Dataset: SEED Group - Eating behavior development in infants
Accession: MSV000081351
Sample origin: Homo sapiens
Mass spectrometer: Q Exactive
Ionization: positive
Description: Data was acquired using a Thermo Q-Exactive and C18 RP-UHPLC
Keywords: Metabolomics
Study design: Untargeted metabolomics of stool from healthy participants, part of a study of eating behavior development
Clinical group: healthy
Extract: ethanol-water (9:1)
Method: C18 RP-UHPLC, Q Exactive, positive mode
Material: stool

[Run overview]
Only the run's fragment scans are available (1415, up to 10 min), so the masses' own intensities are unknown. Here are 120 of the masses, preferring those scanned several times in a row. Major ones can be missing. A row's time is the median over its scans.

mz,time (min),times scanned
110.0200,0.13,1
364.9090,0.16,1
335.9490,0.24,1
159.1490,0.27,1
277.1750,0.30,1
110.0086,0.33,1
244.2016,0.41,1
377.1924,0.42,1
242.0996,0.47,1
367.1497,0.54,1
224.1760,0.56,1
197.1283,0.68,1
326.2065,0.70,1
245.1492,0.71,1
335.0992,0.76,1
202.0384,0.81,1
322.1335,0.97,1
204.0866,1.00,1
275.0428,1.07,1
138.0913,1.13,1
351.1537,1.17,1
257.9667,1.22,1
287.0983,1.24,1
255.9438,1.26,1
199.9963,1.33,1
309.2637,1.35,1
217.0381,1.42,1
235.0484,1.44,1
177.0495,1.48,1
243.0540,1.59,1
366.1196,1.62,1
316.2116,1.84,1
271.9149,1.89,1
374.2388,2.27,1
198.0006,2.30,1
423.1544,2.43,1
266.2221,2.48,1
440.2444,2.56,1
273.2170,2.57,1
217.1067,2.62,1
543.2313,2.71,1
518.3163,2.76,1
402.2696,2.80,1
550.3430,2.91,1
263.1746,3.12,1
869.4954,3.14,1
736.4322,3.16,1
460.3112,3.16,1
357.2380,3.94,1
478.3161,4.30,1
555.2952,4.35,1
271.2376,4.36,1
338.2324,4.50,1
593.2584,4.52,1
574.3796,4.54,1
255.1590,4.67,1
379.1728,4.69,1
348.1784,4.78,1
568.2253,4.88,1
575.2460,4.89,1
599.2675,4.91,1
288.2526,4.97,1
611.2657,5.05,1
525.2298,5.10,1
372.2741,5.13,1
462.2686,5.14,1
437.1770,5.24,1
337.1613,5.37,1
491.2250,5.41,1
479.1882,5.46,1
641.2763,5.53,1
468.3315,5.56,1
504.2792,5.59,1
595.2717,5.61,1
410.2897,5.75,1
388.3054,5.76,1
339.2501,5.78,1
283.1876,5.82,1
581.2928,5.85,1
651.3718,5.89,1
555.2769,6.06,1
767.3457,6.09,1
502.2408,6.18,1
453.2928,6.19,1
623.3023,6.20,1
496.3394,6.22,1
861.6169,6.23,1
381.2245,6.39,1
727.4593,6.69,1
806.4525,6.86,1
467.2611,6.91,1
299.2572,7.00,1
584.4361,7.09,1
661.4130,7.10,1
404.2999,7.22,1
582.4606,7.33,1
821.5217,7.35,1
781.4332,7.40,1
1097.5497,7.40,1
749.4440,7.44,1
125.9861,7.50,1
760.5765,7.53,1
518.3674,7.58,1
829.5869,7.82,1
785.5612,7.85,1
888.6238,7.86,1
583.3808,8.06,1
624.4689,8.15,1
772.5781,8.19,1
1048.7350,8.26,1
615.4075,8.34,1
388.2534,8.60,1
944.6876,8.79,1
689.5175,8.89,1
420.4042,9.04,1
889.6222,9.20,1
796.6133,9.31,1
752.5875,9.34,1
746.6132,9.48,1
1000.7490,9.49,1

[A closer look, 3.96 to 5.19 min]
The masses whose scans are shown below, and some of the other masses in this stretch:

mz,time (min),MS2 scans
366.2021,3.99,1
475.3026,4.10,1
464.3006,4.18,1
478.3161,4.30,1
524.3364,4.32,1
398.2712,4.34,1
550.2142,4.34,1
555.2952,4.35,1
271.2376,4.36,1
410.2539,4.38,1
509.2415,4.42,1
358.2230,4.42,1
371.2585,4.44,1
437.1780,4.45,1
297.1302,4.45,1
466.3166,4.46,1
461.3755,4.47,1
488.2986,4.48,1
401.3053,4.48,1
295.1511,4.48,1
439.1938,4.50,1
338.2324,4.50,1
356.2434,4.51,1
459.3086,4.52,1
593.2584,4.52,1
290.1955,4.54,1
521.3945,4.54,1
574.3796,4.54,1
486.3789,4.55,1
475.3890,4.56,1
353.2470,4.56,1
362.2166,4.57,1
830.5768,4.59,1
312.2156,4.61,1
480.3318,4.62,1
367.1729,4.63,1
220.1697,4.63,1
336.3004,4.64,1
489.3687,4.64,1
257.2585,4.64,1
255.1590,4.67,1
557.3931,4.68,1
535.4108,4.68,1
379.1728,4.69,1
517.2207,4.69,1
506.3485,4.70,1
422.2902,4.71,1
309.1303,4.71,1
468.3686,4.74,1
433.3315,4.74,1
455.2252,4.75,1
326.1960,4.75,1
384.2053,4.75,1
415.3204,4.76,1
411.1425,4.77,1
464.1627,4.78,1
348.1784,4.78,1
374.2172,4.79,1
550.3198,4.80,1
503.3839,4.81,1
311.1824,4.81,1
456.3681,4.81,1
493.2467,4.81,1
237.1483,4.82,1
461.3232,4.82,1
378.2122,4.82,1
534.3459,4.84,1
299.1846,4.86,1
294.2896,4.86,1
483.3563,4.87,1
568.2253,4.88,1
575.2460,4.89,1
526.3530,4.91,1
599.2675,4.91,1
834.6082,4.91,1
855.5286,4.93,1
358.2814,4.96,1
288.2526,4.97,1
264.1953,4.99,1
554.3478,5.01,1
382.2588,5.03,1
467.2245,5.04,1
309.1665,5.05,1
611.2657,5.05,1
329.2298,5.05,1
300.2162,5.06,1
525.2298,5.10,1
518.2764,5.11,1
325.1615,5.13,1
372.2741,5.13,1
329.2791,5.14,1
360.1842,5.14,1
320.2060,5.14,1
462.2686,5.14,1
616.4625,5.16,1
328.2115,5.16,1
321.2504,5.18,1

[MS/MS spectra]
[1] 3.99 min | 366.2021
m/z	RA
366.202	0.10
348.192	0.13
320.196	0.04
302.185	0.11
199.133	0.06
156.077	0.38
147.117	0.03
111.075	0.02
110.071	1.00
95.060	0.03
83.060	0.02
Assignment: C18H28N3O5+; most likely C18H27N3O5 as [M+H]+. No structure assigned. Confidence 0.98. Class: Carboxylic acids and derivatives.
Fragment ions:
  366.202 = C18H28N3O5+ precursor
  348.192 = C18H26N3O4+ (H2O lost)
  302.185 = C17H24N3O2+ (CH2O2 + H2O lost)
  199.133 = C11H19O3+
  156.077 = C6H10N3O2+
  110.071 = C5H8N3+

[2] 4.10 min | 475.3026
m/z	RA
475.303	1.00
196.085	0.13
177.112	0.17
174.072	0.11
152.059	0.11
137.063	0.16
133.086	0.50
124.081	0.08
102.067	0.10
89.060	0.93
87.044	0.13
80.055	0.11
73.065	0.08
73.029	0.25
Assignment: Tentative composition C23H43N2O8+. A better scan would help confirm this. Confidence 0.73.
Fragment ions:
  475.303 = C23H43N2O8+ precursor
  177.112 = C8H17O4+
  89.060 = C4H9O2+
  87.044 = C4H7O2+
  73.065 = C4H9O+
  73.029 = C3H5O2+

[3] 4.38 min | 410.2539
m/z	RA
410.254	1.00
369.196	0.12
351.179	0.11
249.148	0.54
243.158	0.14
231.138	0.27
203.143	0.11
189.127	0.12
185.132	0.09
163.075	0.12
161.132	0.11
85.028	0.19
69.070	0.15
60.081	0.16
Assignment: Ion formula C22H36NO6+; adduct and structure open. Confidence 0.93.
Fragment ions:
  410.254 = C22H36NO6+ precursor
  351.179 = C19H27O6+ (C3H9N lost)
  249.148 = C15H21O3+
  243.158 = C13H23O4+
  231.138 = C15H19O2+
  203.143 = C14H19O+
  189.127 = C13H17O+
  185.132 = C14H17+
  163.075 = C10H11O2+
  161.132 = C12H17+
  85.028 = C4H5O2+
  69.070 = C5H9+
  60.081 = C3H10N+

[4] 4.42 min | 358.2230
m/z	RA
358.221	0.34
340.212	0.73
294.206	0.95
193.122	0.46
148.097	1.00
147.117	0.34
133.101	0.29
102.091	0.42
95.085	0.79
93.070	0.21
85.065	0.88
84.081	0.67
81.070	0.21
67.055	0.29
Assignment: C18H32NO6+; most likely C18H31NO6 as [M+H]+. No structure assigned. Confidence 0.95.
Fragment ions:
  358.221 = C18H32NO6+ precursor
  340.212 = C18H30NO5+ (H2O lost)
  294.206 = C17H28NO3+ (CH2O2 + H2O lost)
  193.122 = C12H17O2+
  148.097 = C6H14NO3+
  147.117 = C11H15+
  102.091 = C5H12NO+
  95.085 = C7H11+
  93.070 = C7H9+
  85.065 = C5H9O+
  84.081 = C5H10N+
  81.070 = C6H9+
  67.055 = C5H7+

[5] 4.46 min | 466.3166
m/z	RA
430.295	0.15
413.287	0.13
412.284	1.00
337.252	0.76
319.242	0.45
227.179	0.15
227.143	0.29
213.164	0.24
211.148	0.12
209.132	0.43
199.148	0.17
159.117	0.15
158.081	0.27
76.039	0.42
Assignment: [M+H]+ of glycocholic acid (C26H43NO6); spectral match. CC(CCC(O)=NCC(=O)O)C1CCC2C3C(O)CC4CC(O)CCC4(C)C3CC(O)C12C No standard was run, so an isomer is possible. Belongs to Lipids and lipid-like molecules / Steroids and steroid derivatives.
Fragment ions:
  430.295 = C26H40NO4+ (2 H2O lost)
  412.284 = C26H38NO3+ (3 H2O lost)
  337.252 = C24H33O+
  319.242 = C24H31+
  227.179 = C17H23+
  227.143 = C16H19O+
  213.164 = C16H21+
  211.148 = C16H19+
  209.132 = C16H17+
  199.148 = C15H19+
  159.117 = C12H15+
  158.081 = C7H12NO3+ (piece *C(C)CCC(O)=NCC(=O)O)
  76.039 = C2H6NO2+

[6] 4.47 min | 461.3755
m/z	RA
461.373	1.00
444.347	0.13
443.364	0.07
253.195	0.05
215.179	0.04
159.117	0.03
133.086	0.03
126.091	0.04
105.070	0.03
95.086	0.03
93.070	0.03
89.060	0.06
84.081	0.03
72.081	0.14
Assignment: Losses from the precursor: H2O to 443.364. Low-mass fragments fit 159.117 C12H15+, 126.091 C7H12NO+, 105.070 C8H9+, 95.086 C7H11+, 93.070 C7H9+, 89.060 C4H9O2+, 84.081 C5H10N+, 72.081 C4H10N+. Often a marker: 89.060 (polyethylene glycol unit), 84.081 (lysine or pipecolate immonium); isomers are possible. Formula: undetermined. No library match. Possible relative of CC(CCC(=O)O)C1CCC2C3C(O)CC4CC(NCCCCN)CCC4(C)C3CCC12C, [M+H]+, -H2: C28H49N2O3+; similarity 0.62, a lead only.

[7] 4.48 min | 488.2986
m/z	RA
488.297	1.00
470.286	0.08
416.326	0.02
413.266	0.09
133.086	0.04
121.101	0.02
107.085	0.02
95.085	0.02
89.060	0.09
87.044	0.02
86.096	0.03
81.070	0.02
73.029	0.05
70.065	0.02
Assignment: Appears at about the same time as scan 5, and the two masses fit one molecule, C26H43NO6, as [M+H]+ there and [M+Na]+ here. The ion is then C26H43NNaO6+.
Fragment ions:
  488.297 = C26H43NNaO6+ precursor
  470.286 = C26H41NNaO5+ (H2O lost)
  413.266 = C24H38NaO4+ (C2H5NO2 lost)
  121.101 = C9H13+
  107.085 = C8H11+
  95.085 = C7H11+
  87.044 = C4H7O2+
  86.096 = C5H12N+
  81.070 = C6H9+
  73.029 = C3H5O2+
  70.065 = C4H8N+

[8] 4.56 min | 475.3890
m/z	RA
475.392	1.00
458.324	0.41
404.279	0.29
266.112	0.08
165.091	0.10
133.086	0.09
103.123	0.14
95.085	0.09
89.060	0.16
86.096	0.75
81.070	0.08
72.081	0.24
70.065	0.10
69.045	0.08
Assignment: Low-mass fragments fit 103.123 C5H15N2+, 95.085 C7H11+, 89.060 C4H9O2+, 86.096 C5H12N+, 81.070 C6H9+, 72.081 C4H10N+, 70.065 C4H8N+, 69.045 C3H5N2+. Often a marker: 89.060 (polyethylene glycol unit), 86.096 (leucine or isoleucine immonium); isomers are possible. Formula: undetermined. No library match.

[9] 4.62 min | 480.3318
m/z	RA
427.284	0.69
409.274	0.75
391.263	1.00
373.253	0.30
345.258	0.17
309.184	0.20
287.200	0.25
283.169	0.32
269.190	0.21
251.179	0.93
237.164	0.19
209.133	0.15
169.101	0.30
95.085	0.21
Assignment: C27H46NO6+; most likely C27H42O6 as [M+NH4]+. No structure assigned. Confidence 0.98.
Fragment ions:
  427.284 = C27H39O4+ (2 H2O + NH3 lost)
  409.274 = C27H37O3+
  391.263 = C27H35O2+
  345.258 = C26H33+
  287.200 = C19H27O2+
  251.179 = C19H23+
  237.164 = C18H21+
  209.133 = C16H17+
  169.101 = C13H13+
  95.085 = C7H11+

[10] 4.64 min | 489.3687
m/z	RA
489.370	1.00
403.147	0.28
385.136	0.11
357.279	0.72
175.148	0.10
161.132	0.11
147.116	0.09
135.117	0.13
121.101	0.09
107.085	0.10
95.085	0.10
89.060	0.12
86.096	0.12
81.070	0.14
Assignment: Ion formula C29H49N2O4+; adduct and structure open. This ion alone may not settle the call. Confidence 0.90.
Fragment ions:
  489.370 = C29H49N2O4+ precursor
  357.279 = C24H37O2+
  175.148 = C13H19+
  161.132 = C12H17+
  147.116 = C11H15+
  135.117 = C10H15+
  121.101 = C9H13+
  107.085 = C8H11+
  95.085 = C7H11+
  86.096 = C5H12N+
  81.070 = C6H9+

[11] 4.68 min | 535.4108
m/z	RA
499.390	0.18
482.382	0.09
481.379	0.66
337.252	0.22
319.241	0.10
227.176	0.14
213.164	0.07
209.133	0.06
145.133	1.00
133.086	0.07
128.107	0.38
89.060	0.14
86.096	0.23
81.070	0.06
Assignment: C31H55N2O5+; most likely C31H54N2O5 as [M+H]+. No structure assigned. Confidence 0.81. Class: Steroids and steroid derivatives.
Fragment ions:
  499.390 = C31H51N2O3+ (2 H2O lost)
  481.379 = C31H49N2O2+ (3 H2O lost)
  227.176 = C12H23N2O2+
  213.164 = C16H21+
  209.133 = C16H17+
  145.133 = C7H17N2O+
  128.107 = C7H14NO+
  86.096 = C5H12N+
  81.070 = C6H9+

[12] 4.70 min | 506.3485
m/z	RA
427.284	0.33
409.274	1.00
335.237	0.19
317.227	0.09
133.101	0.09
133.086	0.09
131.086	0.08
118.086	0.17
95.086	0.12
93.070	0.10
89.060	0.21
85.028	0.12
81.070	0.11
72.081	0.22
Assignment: Tentative composition C29H48NO6+. A better scan would help confirm this. Confidence 0.70.
Fragment ions:
  427.284 = C27H39O4+
  409.274 = C27H37O3+
  131.086 = C10H11+
  118.086 = C5H12NO2+
  95.086 = C7H11+
  93.070 = C7H9+
  85.028 = C4H5O2+
  81.070 = C6H9+
  72.081 = C4H10N+

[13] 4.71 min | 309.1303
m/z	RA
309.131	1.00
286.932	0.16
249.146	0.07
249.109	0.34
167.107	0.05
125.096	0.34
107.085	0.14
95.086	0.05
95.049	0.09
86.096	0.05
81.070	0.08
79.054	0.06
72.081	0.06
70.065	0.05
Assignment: Losses from the precursor: C2H4O2 to 249.109. Low-mass fragments fit 125.096 C8H13O+, 107.085 C8H11+, 95.086 C7H11+, 95.049 C6H7O+, 86.096 C5H12N+, 81.070 C6H9+, 79.054 C6H7+, 72.081 C4H10N+, 70.065 C4H8N+. Often a marker: 86.096 (leucine or isoleucine immonium); isomers are possible. Formula: undetermined. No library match.

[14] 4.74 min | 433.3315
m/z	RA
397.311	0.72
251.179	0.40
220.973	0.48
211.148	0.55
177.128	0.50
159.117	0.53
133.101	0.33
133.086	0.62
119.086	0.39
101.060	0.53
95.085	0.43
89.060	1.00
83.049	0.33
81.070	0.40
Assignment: Losses from the precursor: 2 H2O to 397.311. Low-mass fragments fit 159.117 C12H15+, 119.086 C9H11+, 101.060 C5H9O2+, 95.085 C7H11+, 89.060 C4H9O2+, 83.049 C5H7O+, 81.070 C6H9+. Often a marker: 89.060 (polyethylene glycol unit); isomers are possible. Formula: undetermined. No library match.

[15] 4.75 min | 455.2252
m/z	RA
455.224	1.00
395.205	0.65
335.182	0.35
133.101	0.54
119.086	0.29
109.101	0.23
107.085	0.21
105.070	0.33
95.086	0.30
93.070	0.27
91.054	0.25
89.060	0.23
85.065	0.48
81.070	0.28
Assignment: Losses from the precursor: C2H4O2 to 395.205. Low-mass fragments fit 119.086 C9H11+, 109.101 C8H13+, 107.085 C8H11+, 105.070 C8H9+, 95.086 C7H11+, 93.070 C7H9+, 91.054 C7H7+, 89.060 C4H9O2+, 85.065 C5H9O+, 81.070 C6H9+. Often a marker: 91.054 (benzyl or tropylium), 89.060 (polyethylene glycol unit); isomers are possible. Formula: undetermined. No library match.

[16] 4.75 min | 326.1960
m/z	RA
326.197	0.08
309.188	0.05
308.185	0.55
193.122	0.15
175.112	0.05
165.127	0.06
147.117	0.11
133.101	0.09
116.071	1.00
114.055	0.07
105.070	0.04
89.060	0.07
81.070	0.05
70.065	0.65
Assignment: Ion formula C17H28NO5+; adduct and structure open. Confidence 1.00. Class: Carboxylic acids and derivatives.
Fragment ions:
  326.197 = C17H28NO5+ precursor
  308.185 = C17H26NO4+ (H2O lost)
  193.122 = C12H17O2+
  175.112 = C12H15O+
  165.127 = C11H17O+
  147.117 = C11H15+
  116.071 = C5H10NO2+
  114.055 = C5H8NO2+
  81.070 = C6H9+
  70.065 = C4H8N+

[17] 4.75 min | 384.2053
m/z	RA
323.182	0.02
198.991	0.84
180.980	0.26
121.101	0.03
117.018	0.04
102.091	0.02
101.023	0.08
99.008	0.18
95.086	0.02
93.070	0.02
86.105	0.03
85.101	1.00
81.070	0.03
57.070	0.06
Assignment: C16H34NO7S+; most likely C16H30O7S as [M+NH4]+. No structure assigned. Confidence 0.98. Class: Fatty Acyls.
Candidates for C16H30O7S [M+NH4]+, with the chance of each:
  6% 1,4-di(hexan-2-yloxy)-1,4-dioxobutane-2-sulfonic acid, CCCCC(C)OC(=O)CC(C(=O)OC(C)CCCC)S(=O)(=O)O
  5% CC(C)CC(C)OC(=O)CC(C(=O)OC(C)CC(C)C)S(=O)(=O)O
  4% 1,4-bis(2-ethylbutoxy)-1,4-dioxobutane-2-sulfonic acid, CCC(CC)COC(=O)CC(C(=O)OCC(CC)CC)S(=O)(=O)O
  3% 1,4-dihexoxy-1,4-dioxobutane-2-sulfonic acid, CCCCCCOC(=O)CC(C(=O)OCCCCCC)S(=O)(=O)O
  3% CC(OC(=O)CC(C(=O)OC(C)C(C)(C)C)S(=O)(=O)O)C(C)(C)C
  79% none of these
Fragment ions:
  198.991 = C4H7O7S+
  180.980 = C4H5O6S+
  101.023 = C4H5O3+
  99.008 = C4H3O3+
  85.101 = C6H13+
  57.070 = C4H9+

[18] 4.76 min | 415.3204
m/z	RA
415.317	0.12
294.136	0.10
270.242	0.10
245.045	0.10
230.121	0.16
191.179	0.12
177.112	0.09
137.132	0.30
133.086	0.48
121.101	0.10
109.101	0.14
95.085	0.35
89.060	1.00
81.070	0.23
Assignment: C27H43O3+; most likely C27H42O3 as [M+H]+. No structure assigned. Confidence 0.72.
Fragment ions:
  415.317 = C27H43O3+ precursor
  191.179 = C14H23+
  137.132 = C10H17+
  121.101 = C9H13+
  109.101 = C8H13+
  95.085 = C7H11+
  81.070 = C6H9+

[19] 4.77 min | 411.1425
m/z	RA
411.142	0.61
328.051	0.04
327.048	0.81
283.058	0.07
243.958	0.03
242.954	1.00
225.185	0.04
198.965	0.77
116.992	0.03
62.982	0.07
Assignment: Elutes with scan 17, and together they fit one molecule, C16H30O7S, as [M+NH4]+ there and [M+2Na-H]+ here. From this scan alone: Tentative formulas, best first: C15H27N2O9S+, score 0.69. The first would be C15H26N2O9S as [M+H]+. If C15H27N2O9S+: fragment formulas: 327.048 C9H15N2O9S+, 283.058 C8H15N2O7S+, 242.954 C3H3N2O9S+, 225.185 C14H25O2+, 198.965 C2H3N2O7S+. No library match.

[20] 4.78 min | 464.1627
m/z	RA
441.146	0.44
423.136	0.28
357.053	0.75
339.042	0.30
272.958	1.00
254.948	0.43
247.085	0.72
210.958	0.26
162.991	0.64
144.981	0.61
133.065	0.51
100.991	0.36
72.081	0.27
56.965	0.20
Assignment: Low-mass fragments fit 72.081 C4H10N+. Formula: undetermined. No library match.

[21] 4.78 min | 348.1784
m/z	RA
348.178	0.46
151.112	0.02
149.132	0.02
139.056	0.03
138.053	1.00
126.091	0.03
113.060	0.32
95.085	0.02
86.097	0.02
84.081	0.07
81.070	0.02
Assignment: C17H27NNaO5+; most likely C17H27NO5 as [M+Na]+. No structure assigned. This ion alone may not settle the call. Confidence 0.75.
Fragment ions:
  348.178 = C17H27NNaO5+ precursor
  138.053 = C5H9NNaO2+
  113.060 = C6H9O2+
  84.081 = C5H10N+

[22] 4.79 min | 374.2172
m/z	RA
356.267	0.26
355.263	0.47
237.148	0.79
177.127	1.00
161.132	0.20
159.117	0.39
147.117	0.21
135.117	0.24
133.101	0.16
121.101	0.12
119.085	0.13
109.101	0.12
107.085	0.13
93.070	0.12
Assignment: Tentative composition C18H32NO7+. This ion alone may not settle the call. Confidence 0.62.
Fragment ions:
  237.148 = C14H21O3+
  177.127 = C12H17O+
  161.132 = C12H17+
  159.117 = C12H15+
  147.117 = C11H15+
  135.117 = C10H15+
  121.101 = C9H13+
  119.085 = C9H11+
  109.101 = C8H13+
  107.085 = C8H11+
  93.070 = C7H9+

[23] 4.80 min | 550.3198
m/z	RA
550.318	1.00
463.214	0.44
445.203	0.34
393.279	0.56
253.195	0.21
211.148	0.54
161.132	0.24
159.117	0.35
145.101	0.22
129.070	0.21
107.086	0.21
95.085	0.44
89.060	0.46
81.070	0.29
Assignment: Tentative composition C30H48NO6S+. Confidence 0.78.
Fragment ions:
  550.318 = C30H48NO6S+ precursor
  463.214 = C25H35O6S+ (C5H13N lost)
  393.279 = C27H37O2+
  253.195 = C19H25+
  211.148 = C16H19+
  161.132 = C12H17+
  159.117 = C12H15+
  145.101 = C11H13+
  129.070 = C10H9+
  107.086 = C8H11+
  95.085 = C7H11+
  81.070 = C6H9+

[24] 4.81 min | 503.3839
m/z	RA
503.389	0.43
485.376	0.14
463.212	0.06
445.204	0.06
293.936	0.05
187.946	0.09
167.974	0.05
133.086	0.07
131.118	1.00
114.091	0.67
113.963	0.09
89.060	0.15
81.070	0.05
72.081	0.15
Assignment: C30H51N2O4+; most likely C30H50N2O4 as [M+H]+. No structure assigned. Confidence 0.79. Class: Steroids and steroid derivatives.
Candidates, with the chance of each:
  11% CC(=O)NCCCCNC(=O)CCC(C)C1CCC2C3C(O)CC4CC(=O)CCC4(C)C3CCC12C as [M+H]+ (in silico)
  6% CC(=O)NCCCCNC(=O)CCC(C)C1CCC2C3C(O)C(O)C4CC(O)CCC4(C)C3CCC12C as [M+H-H2O]+ (in silico)
  83% none of these
Fragment ions:
  503.389 = C30H51N2O4+ precursor
  485.376 = C30H49N2O3+ (H2O lost)
  131.118 = C6H15N2O+
  114.091 = C6H12NO+
  81.070 = C6H9+
  72.081 = C4H10N+

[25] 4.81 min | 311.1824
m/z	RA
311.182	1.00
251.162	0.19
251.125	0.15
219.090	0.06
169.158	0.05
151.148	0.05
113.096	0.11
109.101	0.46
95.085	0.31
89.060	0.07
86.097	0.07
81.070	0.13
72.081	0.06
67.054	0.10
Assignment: Losses from the precursor: C2H4O2 to 251.162. Low-mass fragments fit 151.148 C11H19+, 113.096 C7H13O+, 109.101 C8H13+, 95.085 C7H11+, 89.060 C4H9O2+, 86.097 C5H12N+, 81.070 C6H9+, 72.081 C4H10N+, 67.054 C5H7+. Often a marker: 89.060 (polyethylene glycol unit), 86.097 (leucine or isoleucine immonium); isomers are possible. Formula: undetermined. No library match.

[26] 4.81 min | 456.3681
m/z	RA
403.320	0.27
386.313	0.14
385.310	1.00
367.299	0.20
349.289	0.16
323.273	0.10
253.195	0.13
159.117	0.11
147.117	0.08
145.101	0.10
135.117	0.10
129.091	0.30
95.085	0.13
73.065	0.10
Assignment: [M+NH4]+ of C26H46O5; a weak lead is CC(O)C(O)CCC(C)C1CCC2C3C(O)CC4CC(O)CCC4(C)C3CC(O)C12C or something close to it. Confidence 0.52. Class: Steroids and steroid derivatives.
Candidates for C26H46O5 [M+NH4]+, with the chance of each:
  22% CC(O)C(O)CCC(C)C1CCC2C3C(O)CC4CC(O)CCC4(C)C3CC(O)C12C
  13% CC(CCC(O)CCO)C1CCC2C3C(O)CC4CC(O)CCC4(C)C3CC(O)C12C
  65% none of these
Fragment ions:
  403.320 = C26H43O3+ (2 H2O + NH3 lost)
  385.310 = C26H41O2+
  367.299 = C26H39O+
  323.273 = C24H35+
  159.117 = C12H15+
  147.117 = C11H15+
  145.101 = C11H13+
  135.117 = C10H15+
  129.091 = C7H13O2+
  95.085 = C7H11+
  73.065 = C4H9O+

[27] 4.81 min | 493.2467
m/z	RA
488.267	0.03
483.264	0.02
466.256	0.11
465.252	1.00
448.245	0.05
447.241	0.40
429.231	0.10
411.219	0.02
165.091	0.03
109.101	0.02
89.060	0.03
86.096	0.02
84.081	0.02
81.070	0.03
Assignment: Losses from the precursor: CO to 465.252, CH2O2 to 447.241, CH2O2 + H2O to 429.231. Tentative formulas, best first: C32H33N2O3+, score 0.20. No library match.

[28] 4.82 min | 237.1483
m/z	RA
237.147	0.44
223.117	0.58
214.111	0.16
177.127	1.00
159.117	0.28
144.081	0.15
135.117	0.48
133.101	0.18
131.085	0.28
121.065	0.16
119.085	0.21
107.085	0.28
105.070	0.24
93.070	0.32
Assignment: Losses from the precursor: C2H4O2 to 177.127. Low-mass fragments fit 159.117 C12H15+, 135.117 C10H15+, 131.085 C10H11+, 121.065 C8H9O+, 119.085 C9H11+, 107.085 C8H11+, 105.070 C8H9+, 93.070 C7H9+. Formula: undetermined. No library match.

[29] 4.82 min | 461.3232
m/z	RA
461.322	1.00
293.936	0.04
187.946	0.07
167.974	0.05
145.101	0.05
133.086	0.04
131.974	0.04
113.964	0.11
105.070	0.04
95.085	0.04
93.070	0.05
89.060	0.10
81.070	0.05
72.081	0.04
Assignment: Elutes with scan 26, and the two masses fit one molecule, C26H46O5, as [M+NH4]+ there and [M+Na]+ here. From this scan alone: Low-mass fragments fit 145.101 C11H13+, 105.070 C8H9+, 95.085 C7H11+, 93.070 C7H9+, 89.060 C4H9O2+, 81.070 C6H9+, 72.081 C4H10N+. Often a marker: 89.060 (polyethylene glycol unit); isomers are possible. Formula: undetermined. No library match.

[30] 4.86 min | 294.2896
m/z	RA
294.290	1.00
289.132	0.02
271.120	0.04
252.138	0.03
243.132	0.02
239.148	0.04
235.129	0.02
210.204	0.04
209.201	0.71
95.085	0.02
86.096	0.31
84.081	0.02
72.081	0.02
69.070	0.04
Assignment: Tentative composition C18H36N3+. Confidence 0.55.
Fragment ions:
  294.290 = C18H36N3+ precursor
  209.201 = C13H25N2+ (C5H11N lost)
  86.096 = C5H12N+
  69.070 = C5H9+

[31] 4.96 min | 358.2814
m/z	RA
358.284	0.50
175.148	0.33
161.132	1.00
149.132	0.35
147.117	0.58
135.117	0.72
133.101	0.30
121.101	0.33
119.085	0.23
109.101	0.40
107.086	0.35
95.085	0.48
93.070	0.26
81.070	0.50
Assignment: Low-mass fragments fit 161.132 C12H17+, 149.132 C11H17+, 147.117 C11H15+, 135.117 C10H15+, 121.101 C9H13+, 119.085 C9H11+, 109.101 C8H13+, 107.086 C8H11+, 95.085 C7H11+, 93.070 C7H9+, 81.070 C6H9+. Formula: undetermined. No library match.

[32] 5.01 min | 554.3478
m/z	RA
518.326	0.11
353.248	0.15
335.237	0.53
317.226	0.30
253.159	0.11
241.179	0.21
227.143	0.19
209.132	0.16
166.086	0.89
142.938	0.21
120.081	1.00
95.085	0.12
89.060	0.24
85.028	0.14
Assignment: C33H48NO6+; most likely C33H47NO6 as [M+H]+. No structure assigned. Confidence 0.94. Class: Steroids and steroid derivatives.
Candidates for C33H47NO6 [M+H]+, with the chance of each:
  13% CC(CCC(=O)NC(Cc1ccccc1)C(=O)O)C1CCC2C3C(=O)CC4CC(O)CCC4(C)C3CC(O)C12C (in silico)
  87% none of these
Fragment ions:
  518.326 = C33H44NO4+ (2 H2O lost)
  353.248 = C24H33O2+
  335.237 = C24H31O+
  317.226 = C24H29+
  253.159 = C18H21O+
  241.179 = C14H25O3+
  227.143 = C16H19O+
  209.132 = C16H17+
  166.086 = C9H12NO2+
  120.081 = C8H10N+
  95.085 = C7H11+
  85.028 = C4H5O2+

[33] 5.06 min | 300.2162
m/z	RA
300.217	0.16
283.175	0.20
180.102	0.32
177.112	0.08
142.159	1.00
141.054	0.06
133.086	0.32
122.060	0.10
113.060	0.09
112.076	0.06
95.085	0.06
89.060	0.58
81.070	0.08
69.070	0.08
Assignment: Tentative composition C16H30NO4+. Confidence 0.55.
Fragment ions:
  300.217 = C16H30NO4+ precursor
  142.159 = C9H20N+
  141.054 = C7H9O3+
  122.060 = C7H8NO+
  113.060 = C6H9O2+
  112.076 = C6H10NO+
  95.085 = C7H11+
  81.070 = C6H9+
  69.070 = C5H9+

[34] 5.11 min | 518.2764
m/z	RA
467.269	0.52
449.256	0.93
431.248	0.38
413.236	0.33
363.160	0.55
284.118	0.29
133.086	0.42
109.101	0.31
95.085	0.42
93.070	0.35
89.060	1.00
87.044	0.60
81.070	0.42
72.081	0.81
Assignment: Low-mass fragments fit 109.101 C8H13+, 95.085 C7H11+, 93.070 C7H9+, 89.060 C4H9O2+, 87.044 C4H7O2+, 81.070 C6H9+, 72.081 C4H10N+. Often a marker: 89.060 (polyethylene glycol unit); isomers are possible. Formula: undetermined. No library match.

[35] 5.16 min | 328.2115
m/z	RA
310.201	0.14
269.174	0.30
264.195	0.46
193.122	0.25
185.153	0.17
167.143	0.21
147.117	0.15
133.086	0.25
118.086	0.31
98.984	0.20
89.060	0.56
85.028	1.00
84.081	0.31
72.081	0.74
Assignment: [M+H]+ of CAR 10:2;O, C17H29NO5 (rule-based lipid annotation).
Fragment ions:
  310.201 = C17H28NO4+ (H2O lost)
  269.174 = C15H25O4+ (C2H5NO lost)
  264.195 = C16H26NO2+ (CH2O2 + H2O lost)
  193.122 = C12H17O2+
  185.153 = C11H21O2+
  167.143 = C11H19O+
  147.117 = C11H15+
  118.086 = C5H12NO2+
  85.028 = C4H5O2+
  84.081 = C5H10N+
  72.081 = C4H10N+

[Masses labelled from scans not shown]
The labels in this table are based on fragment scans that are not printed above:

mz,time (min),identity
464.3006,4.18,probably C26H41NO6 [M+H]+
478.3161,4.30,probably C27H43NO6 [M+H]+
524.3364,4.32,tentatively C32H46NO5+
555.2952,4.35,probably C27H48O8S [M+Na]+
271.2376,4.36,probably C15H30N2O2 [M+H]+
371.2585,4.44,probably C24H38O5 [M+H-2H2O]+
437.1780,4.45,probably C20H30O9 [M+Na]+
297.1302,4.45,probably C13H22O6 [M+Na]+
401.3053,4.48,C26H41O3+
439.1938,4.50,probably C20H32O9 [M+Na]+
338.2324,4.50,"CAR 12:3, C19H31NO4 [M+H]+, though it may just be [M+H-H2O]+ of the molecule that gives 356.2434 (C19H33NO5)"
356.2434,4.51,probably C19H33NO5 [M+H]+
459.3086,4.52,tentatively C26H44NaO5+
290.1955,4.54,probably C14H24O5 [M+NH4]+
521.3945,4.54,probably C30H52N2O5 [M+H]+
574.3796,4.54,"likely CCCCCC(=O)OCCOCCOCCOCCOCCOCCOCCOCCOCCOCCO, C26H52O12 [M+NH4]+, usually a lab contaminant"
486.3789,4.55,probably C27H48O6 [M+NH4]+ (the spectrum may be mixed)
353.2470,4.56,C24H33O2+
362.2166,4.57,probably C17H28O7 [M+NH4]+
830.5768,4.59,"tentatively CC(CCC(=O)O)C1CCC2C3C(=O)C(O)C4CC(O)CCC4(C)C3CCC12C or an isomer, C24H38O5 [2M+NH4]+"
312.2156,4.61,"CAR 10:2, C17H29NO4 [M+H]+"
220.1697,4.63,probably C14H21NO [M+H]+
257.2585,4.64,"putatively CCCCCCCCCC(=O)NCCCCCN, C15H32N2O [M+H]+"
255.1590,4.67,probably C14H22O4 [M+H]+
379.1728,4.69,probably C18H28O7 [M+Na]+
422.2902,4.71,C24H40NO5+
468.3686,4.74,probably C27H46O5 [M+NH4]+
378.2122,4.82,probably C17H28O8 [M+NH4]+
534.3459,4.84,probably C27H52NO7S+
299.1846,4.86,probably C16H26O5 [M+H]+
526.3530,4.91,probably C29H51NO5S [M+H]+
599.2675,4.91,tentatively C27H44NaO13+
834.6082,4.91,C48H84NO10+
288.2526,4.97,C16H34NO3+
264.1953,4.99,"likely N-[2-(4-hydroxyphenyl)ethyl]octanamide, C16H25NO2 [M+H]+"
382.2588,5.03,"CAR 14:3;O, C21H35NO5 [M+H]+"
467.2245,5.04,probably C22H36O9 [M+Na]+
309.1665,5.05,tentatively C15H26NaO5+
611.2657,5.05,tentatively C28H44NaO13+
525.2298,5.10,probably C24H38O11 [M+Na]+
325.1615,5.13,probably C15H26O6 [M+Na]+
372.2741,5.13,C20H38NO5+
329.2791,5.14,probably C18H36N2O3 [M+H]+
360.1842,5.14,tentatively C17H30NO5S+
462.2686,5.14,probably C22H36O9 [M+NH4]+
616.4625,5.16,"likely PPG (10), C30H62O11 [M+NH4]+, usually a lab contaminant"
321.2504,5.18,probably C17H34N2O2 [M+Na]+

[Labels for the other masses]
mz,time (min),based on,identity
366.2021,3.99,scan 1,probably C18H27N3O5 [M+H]+
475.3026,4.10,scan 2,tentatively C23H43N2O8+
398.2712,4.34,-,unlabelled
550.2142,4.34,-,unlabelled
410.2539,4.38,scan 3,C22H36NO6+
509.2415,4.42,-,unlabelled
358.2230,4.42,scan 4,probably C18H31NO6 [M+H]+
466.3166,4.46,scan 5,"putatively glycocholic acid, C26H43NO6 [M+H]+"
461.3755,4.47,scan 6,unlabelled
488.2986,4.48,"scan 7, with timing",probably [M+Na]+ of the molecule that gives 466.3166 (putatively glycocholic acid)
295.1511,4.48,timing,probably [M+Na]+ of the molecule that gives 290.1955 (C14H24O5)
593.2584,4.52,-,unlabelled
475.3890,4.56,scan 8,unlabelled
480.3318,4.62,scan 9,probably C27H42O6 [M+NH4]+
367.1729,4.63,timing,probably [M+Na]+ of the molecule that gives 362.2166 (C17H28O7)
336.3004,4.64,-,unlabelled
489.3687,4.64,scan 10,probably C29H49N2O4+
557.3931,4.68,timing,probably [M+Na]+ of the molecule that gives 535.4108 (C31H54N2O5)
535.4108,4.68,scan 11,probably C31H54N2O5 [M+H]+
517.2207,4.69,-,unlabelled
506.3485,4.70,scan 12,tentatively C29H48NO6+
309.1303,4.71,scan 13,unlabelled
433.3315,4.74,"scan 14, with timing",probably [M+H-H2O]+ of the molecule that gives 468.3686 (C27H46O5)
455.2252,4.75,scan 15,unlabelled
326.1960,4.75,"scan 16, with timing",probably [M+H]+ of the molecule that gives 348.1784 (C17H27NO5)
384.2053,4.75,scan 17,probably C16H30O7S [M+NH4]+
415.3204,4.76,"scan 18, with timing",probably [M+H-2H2O]+ of the molecule that gives 468.3686 (C27H46O5)
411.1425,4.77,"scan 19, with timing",probably [M+2Na-H]+ of the molecule that gives 384.2053 (C16H30O7S)
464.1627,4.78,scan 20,unlabelled
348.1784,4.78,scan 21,probably C17H27NO5 [M+Na]+
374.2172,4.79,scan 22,tentatively C18H32NO7+
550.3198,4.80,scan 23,tentatively C30H48NO6S+
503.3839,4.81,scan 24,probably C30H50N2O4 [M+H]+
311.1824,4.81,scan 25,unlabelled
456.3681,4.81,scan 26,"tentatively CC(O)C(O)CCC(C)C1CCC2C3C(O)CC4CC(O)CCC4(C)C3CC(O)C12C or an isomer, C26H46O5 [M+NH4]+"
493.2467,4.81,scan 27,unlabelled
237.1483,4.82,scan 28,unlabelled
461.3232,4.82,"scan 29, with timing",probably [M+Na]+ of the molecule that gives 456.3681 (C26H46O5)
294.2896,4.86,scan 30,tentatively C18H36N3+
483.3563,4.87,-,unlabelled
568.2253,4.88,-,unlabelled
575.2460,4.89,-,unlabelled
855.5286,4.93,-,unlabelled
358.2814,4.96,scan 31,unlabelled
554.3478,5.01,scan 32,probably C33H47NO6 [M+H]+
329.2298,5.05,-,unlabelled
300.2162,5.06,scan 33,tentatively C16H30NO4+
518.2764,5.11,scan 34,unlabelled
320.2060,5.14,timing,probably [M+NH4]+ of the molecule that gives 325.1615 (C15H26O6)
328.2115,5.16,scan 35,"CAR 10:2;O, C17H29NO5 [M+H]+"

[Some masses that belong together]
- At 4.46 min, 2 masses probably come from one molecule, putatively glycocholic acid (C26H43NO6): 466.3166 [M+H]+ and 488.2986 [M+Na]+.
- At 4.54 min, 2 masses probably come from one molecule, C14H24O5: 290.1955 [M+NH4]+ and 295.1511 [M+Na]+.
- At 4.57 min, 2 masses probably come from one molecule, C17H28O7: 362.2166 [M+NH4]+ and 367.1729 [M+Na]+.
- At 4.68 min, 2 masses probably come from one molecule, C31H54N2O5: 535.4108 [M+H]+ and 557.3931 [M+Na]+.
- At 4.74 min, 3 masses probably come from one molecule, C27H46O5: 468.3686 [M+NH4]+, 433.3315 [M+H-H2O]+ and 415.3204 [M+H-2H2O]+.
- At 4.75 min, 2 masses probably come from one molecule, C16H30O7S: 384.2053 [M+NH4]+ and 411.1425 [M+2Na-H]+.
- At 4.78 min, 2 masses probably come from one molecule, C17H27NO5: 348.1784 [M+Na]+ and 326.1960 [M+H]+.
- At 4.81 min, 2 masses probably come from one molecule, tentatively CC(O)C(O)CCC(C)C1CCC2C3C(O)CC4CC(O)CCC4(C)C3CC(O)C12C or an isomer (C26H46O5): 456.3681 [M+NH4]+ and 461.3232 [M+Na]+.
- At 5.13 min, 2 masses probably come from one molecule, C15H26O6: 325.1615 [M+Na]+ and 320.2060 [M+NH4]+.